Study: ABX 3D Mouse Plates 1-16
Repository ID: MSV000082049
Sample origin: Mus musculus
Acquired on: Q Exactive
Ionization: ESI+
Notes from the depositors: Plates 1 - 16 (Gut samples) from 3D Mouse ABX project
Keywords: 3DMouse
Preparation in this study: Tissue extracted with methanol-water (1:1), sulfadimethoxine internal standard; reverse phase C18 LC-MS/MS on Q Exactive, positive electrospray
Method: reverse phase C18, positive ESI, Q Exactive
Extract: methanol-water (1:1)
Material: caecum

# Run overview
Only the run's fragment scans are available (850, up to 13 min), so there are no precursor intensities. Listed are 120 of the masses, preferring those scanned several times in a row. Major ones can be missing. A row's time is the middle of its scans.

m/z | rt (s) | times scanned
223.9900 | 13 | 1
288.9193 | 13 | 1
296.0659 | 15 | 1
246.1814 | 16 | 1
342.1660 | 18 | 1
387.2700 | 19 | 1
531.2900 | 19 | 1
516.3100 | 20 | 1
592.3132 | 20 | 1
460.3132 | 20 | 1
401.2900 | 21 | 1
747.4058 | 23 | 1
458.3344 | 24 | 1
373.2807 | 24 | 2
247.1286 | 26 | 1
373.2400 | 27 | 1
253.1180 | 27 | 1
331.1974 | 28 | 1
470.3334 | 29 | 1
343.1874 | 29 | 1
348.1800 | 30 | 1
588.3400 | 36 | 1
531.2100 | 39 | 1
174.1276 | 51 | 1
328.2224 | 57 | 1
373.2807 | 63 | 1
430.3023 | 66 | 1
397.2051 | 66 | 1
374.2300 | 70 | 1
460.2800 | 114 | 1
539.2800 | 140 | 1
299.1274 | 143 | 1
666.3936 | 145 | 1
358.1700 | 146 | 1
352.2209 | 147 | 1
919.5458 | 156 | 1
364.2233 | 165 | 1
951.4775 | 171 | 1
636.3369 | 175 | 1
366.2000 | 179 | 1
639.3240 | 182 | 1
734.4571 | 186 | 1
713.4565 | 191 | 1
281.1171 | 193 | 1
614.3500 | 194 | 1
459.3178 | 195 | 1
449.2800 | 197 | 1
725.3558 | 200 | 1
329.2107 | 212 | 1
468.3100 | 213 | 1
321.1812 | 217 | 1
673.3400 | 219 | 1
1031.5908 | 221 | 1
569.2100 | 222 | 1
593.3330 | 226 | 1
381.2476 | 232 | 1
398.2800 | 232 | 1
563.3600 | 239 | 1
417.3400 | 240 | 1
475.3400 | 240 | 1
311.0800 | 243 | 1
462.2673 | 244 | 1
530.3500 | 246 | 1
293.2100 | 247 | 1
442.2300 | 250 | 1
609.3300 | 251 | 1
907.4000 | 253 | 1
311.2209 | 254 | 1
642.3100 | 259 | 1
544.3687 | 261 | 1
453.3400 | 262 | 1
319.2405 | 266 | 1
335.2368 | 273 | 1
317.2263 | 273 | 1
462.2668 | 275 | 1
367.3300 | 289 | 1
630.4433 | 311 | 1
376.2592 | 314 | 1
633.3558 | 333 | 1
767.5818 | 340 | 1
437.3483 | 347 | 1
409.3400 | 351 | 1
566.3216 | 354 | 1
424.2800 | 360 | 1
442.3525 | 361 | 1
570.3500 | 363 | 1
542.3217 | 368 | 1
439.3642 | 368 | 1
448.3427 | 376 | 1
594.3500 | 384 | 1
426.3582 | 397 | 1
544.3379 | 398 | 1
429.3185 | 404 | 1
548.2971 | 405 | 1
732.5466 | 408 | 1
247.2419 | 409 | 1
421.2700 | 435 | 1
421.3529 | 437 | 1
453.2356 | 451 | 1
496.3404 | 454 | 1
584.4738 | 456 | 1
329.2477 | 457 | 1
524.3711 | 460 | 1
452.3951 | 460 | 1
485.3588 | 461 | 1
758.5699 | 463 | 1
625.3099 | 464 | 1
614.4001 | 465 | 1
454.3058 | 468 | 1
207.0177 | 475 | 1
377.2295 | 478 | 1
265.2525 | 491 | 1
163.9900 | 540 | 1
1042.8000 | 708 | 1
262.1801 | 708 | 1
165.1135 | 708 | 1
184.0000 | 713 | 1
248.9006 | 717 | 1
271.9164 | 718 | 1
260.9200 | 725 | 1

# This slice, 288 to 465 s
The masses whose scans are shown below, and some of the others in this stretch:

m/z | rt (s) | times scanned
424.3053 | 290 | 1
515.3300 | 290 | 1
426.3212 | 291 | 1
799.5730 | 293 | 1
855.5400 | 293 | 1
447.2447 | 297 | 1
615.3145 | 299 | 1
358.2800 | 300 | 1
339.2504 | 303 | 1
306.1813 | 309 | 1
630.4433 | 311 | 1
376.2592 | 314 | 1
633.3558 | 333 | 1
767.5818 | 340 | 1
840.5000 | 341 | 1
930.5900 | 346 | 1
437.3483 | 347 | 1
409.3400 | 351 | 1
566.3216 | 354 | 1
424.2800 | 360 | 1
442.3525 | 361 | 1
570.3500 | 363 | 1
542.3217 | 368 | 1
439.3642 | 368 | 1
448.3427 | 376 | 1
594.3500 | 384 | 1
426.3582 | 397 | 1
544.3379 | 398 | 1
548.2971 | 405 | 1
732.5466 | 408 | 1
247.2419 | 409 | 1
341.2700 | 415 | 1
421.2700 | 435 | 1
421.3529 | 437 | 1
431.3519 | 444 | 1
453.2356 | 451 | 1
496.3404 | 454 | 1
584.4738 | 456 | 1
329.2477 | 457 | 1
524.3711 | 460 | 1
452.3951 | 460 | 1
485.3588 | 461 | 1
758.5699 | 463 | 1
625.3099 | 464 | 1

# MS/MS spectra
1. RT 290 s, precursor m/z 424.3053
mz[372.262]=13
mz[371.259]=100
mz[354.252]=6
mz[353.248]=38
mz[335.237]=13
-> Likely 3-Dehydrocholic acid, CC(CCC(=O)O)C1CCC2C3C(O)CC4CC(=O)CCC4(C)C3CC(O)C12C or a close isomer (C24H38O5, [M+NH4]+). Class: Steroids and steroid derivatives.
Chance of each structure for C24H38O5 [M+NH4]+:
3-Dehydrocholic acid, CC(CCC(=O)O)C1CCC2C3C(O)CC4CC(=O)CCC4(C)C3CC(O)C12C: 0.39
something else: 0.61
Peak assignments:
335.237 = C24H31O+
353.248 = C24H33O2+
371.259 = C24H35O3+ (loss of 2 H2O + NH3)

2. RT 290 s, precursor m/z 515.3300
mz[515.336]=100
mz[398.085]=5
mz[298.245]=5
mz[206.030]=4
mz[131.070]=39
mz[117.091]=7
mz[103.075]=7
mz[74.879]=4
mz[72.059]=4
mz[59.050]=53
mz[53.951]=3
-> Low-mass fragments fit 131.070 C6H11O3+, 103.075 C5H11O2+, 59.050 C3H7O+. Tentative formulas, best first: C30H47N2O3S+ 0.50.

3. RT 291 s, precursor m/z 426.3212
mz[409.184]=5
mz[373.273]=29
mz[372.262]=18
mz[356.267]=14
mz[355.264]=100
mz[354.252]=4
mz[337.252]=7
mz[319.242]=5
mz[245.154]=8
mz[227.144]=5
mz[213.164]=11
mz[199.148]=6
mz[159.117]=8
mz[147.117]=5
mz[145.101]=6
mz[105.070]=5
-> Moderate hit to cholic acid, C12C(O)CC3CC(O)CCC3(C)C1CC(O)C1(C)C(C(C)CCC(=O)O)CCC21; C24H40O5 as [M+NH4]+. The formula is firmer than the structure. Belongs to Lipids and lipid-like molecules > Steroids and steroid derivatives.
Peak assignments:
105.070 = C8H9+
145.101 = C11H13+
147.117 = C11H15+
159.117 = C12H15+
199.148 = C15H19+
213.164 = C16H21+
227.144 = C16H19O+
337.252 = C24H33O+
355.264 = C24H35O2+
373.273 = C24H37O3+ (loss of 2 H2O + NH3)

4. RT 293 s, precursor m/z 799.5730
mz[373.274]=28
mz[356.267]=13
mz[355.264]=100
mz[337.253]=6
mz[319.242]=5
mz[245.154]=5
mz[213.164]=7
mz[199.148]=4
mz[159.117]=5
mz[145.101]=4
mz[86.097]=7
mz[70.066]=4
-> Tentative composition C48H79O9+. This ion alone may not settle the call.
Peak assignments:
145.101 = C11H13+
159.117 = C12H15+
199.148 = C15H19+
213.164 = C16H21+
245.154 = C16H21O2+
319.242 = C24H31+
337.253 = C24H33O+
355.264 = C24H35O2+
373.274 = C24H37O3+

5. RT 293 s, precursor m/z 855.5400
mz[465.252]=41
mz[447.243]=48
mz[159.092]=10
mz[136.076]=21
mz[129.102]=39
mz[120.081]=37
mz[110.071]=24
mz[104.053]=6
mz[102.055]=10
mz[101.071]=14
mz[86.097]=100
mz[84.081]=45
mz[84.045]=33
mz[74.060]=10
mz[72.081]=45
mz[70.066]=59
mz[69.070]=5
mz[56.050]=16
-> Elutes with scan 3, and the two masses fit one molecule, C24H40O5, as [M+NH4]+ there and [2M+K]+ here. Without that clue: Low-mass fragments fit 159.092 C10H11N2+, 136.076 C8H10NO+, 129.102 C6H13N2O+, 120.081 C8H10N+, 110.071 C5H8N3+, 102.055 C4H8NO2+, 101.071 C4H9N2O+, 86.097 C5H12N+, 84.081 C5H10N+, 84.045 C4H6NO+, 74.060 C3H8NO+, 72.081 C4H10N+, 70.066 C4H8N+, 69.070 C5H9+, 56.050 C3H6N+.

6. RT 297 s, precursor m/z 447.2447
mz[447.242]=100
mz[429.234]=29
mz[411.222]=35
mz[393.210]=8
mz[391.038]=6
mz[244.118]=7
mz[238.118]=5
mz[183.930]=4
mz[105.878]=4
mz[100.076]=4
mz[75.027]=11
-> Neutral losses: H2O to 429.234. Low-mass fragments fit 100.076 C5H10NO+.

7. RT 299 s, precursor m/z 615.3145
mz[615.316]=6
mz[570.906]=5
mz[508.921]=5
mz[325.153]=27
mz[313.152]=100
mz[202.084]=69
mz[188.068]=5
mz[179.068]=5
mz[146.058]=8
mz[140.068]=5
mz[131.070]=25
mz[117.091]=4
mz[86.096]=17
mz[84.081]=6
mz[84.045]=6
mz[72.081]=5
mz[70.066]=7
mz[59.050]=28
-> [M+Na]+ of C33H44N4O6; best candidate, uncertain: Urobilinogen, CCC1=C(C)C(Cc2[nH]c(Cc3[nH]c(CC4NC(=O)C(C)=C4CC)c(C)c3CCC(=O)O)c(CCC(=O)O)c2C)NC1=O. Class: Tetrapyrroles and derivatives.
Chance of each structure for C33H44N4O6 [M+Na]+:
Urobilinogen, CCC1=C(C)C(Cc2[nH]c(Cc3[nH]c(CC4NC(=O)C(C)=C4CC)c(C)c3CCC(=O)O)c(CCC(=O)O)c2C)NC1=O: 0.53
CCC1=C(C)C(Cc2[nH]c(Cc3[nH]c(CC4NC(=O)C(CC)=C4C)c(C)c3CCC(=O)O)c(CCC(=O)O)c2C)NC1=O: 0.10
something else: 0.37
Peak assignments:
59.050 = C3H7O+
70.066 = C4H8N+
72.081 = C4H10N+
84.045 = C4H6NO+
84.081 = C5H10N+
86.096 = C5H12N+
117.091 = C6H13O2+
131.070 = C6H11O3+
140.068 = C5H11NNaO2+
146.058 = C7H9NNaO+
179.068 = C8H12NaO3+
188.068 = C9H11NNaO2+
202.084 = C10H13NNaO2+
325.153 = C17H22N2NaO3+
615.316 = C33H44N4NaO6+ precursor

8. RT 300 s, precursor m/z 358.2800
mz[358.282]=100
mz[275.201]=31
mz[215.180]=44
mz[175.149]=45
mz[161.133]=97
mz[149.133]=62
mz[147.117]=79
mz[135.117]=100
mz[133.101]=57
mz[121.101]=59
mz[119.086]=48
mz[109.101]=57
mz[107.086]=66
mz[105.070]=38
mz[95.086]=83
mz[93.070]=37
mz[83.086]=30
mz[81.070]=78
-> Low-mass fragments fit 149.133 C11H17+, 147.117 C11H15+, 135.117 C10H15+, 133.101 C10H13+, 121.101 C9H13+, 119.086 C9H11+, 109.101 C8H13+, 107.086 C8H11+, 105.070 C8H9+, 95.086 C7H11+, 93.070 C7H9+, 83.086 C6H11+, 81.070 C6H9+.

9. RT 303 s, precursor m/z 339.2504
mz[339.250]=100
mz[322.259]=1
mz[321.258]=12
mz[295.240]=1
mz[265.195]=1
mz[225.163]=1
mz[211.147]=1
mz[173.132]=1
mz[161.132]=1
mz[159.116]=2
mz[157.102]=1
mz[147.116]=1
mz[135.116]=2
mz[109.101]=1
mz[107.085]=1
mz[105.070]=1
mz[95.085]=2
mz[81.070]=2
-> Tentative composition C18H36NaO4+. The call may need more than this one scan.

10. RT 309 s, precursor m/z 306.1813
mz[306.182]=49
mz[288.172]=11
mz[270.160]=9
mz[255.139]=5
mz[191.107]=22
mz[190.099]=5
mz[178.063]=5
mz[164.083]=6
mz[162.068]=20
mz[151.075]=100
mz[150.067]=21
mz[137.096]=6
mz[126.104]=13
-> Best formula C16H23N3O3 as [M+H]+; not identified further.
Peak assignments:
137.096 = C9H13O+
150.067 = C9H10O2+•
151.075 = C9H11O2+
162.068 = C10H10O2+•
191.107 = C12H15O2+
270.160 = C16H20N3O+ (loss of 2 H2O)
288.172 = C16H22N3O2+ (loss of H2O)
306.182 = C16H24N3O3+ precursor

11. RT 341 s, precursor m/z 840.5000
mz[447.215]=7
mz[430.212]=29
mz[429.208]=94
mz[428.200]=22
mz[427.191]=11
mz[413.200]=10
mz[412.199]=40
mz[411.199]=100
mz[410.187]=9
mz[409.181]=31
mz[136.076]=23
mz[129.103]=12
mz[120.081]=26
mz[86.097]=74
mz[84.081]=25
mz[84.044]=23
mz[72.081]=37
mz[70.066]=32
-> Low-mass fragments fit 136.076 C8H10NO+, 129.103 C6H13N2O+, 120.081 C8H10N+, 86.097 C5H12N+, 84.081 C5H10N+, 84.044 C4H6NO+, 72.081 C4H10N+, 70.066 C4H8N+.

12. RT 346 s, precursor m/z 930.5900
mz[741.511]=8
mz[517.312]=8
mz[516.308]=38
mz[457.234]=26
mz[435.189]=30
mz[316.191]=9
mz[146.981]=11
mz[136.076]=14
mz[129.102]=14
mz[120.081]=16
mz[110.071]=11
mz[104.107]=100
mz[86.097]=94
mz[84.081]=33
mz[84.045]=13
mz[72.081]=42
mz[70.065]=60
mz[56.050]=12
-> Low-mass fragments fit 136.076 C8H10NO+, 129.102 C6H13N2O+, 120.081 C8H10N+, 110.071 C5H8N3+, 104.107 C5H14NO+, 86.097 C5H12N+, 84.081 C5H10N+, 84.045 C4H6NO+, 72.081 C4H10N+, 70.065 C4H8N+, 56.050 C3H6N+.

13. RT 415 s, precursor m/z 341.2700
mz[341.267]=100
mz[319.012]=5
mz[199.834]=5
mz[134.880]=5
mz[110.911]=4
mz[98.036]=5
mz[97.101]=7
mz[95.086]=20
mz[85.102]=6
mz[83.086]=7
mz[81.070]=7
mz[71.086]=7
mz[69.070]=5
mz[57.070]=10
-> Low-mass fragments fit 97.101 C7H13+, 95.086 C7H11+, 85.102 C6H13+, 83.086 C6H11+, 81.070 C6H9+, 71.086 C5H11+, 69.070 C5H9+, 57.070 C4H9+. Tentative formulas, best first: C20H37O4+ 0.41; C21H33N4+ 0.15.

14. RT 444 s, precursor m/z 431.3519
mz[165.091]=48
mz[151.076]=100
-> Composition C28H47O3+; not identified further. Class: Prenol lipids.
Peak assignments:
151.076 = C9H11O2+
165.091 = C10H13O2+

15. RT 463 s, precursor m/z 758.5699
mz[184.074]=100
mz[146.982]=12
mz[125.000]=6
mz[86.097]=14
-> Lipid PC 34:2 (C42H80NO8P, [M+H]+); chains and positions are not fixed.
Peak assignments:
86.097 = C5H12N+
125.000 = C2H6O4P+
184.074 = C5H15NO4P+

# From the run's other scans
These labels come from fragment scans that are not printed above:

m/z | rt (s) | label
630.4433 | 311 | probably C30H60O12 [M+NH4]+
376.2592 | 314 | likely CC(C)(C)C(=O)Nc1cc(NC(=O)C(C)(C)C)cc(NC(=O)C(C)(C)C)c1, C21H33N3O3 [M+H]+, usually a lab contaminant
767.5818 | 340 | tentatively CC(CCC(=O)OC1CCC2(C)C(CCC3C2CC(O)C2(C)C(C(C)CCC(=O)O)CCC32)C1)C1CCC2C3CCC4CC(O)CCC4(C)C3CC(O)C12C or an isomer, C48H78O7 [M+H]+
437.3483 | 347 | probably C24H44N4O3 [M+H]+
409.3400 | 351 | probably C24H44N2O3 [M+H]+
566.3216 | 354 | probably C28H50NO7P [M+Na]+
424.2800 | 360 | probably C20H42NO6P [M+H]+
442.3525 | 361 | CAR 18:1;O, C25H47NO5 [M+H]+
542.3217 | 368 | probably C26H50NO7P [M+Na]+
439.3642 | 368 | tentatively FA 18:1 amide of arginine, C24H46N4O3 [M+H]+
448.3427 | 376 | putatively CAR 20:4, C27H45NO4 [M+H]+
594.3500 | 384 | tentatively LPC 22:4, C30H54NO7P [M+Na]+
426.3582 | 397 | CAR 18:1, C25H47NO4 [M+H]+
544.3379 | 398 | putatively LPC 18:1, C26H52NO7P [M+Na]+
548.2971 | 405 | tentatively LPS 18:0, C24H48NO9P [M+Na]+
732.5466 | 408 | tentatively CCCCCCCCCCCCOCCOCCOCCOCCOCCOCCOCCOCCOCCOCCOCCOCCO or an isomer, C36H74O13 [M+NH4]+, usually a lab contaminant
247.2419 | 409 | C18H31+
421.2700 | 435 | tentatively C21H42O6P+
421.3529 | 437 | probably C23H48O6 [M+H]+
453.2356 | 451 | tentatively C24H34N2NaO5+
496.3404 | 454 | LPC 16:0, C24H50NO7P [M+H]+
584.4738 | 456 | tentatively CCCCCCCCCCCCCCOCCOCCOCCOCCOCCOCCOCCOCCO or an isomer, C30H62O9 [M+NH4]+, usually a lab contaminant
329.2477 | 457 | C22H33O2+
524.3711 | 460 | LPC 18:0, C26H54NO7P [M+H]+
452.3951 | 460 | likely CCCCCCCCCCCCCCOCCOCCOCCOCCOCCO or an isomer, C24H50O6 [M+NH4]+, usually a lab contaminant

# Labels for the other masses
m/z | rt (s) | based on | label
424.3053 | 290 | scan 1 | likely 3-Dehydrocholic acid or an isomer, C24H38O5 [M+NH4]+
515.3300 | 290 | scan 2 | unassigned
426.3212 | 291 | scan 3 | tentatively cholic acid or an isomer, C24H40O5 [M+NH4]+
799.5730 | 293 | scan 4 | tentatively C48H79O9+
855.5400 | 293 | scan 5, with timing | probably [2M+K]+ of the molecule that gives 426.3212 (tentatively cholic acid or an isomer)
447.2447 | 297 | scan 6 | unassigned
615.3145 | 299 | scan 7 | tentatively Urobilinogen, C33H44N4O6 [M+Na]+
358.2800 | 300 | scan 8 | unassigned
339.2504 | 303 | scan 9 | tentatively C18H36NaO4+
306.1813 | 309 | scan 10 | probably C16H23N3O3 [M+H]+
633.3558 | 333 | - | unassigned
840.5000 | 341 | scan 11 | unassigned
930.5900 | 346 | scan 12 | unassigned
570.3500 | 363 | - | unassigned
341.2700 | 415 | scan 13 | unassigned
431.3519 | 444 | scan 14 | C28H47O3+
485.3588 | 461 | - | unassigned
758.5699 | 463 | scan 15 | PC 34:2, C42H80NO8P [M+H]+
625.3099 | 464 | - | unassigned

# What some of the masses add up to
- At 291 s, 2 masses probably come from one molecule, tentatively cholic acid or an isomer (C24H40O5): 426.3212 [M+NH4]+ and 855.5400 [2M+K]+.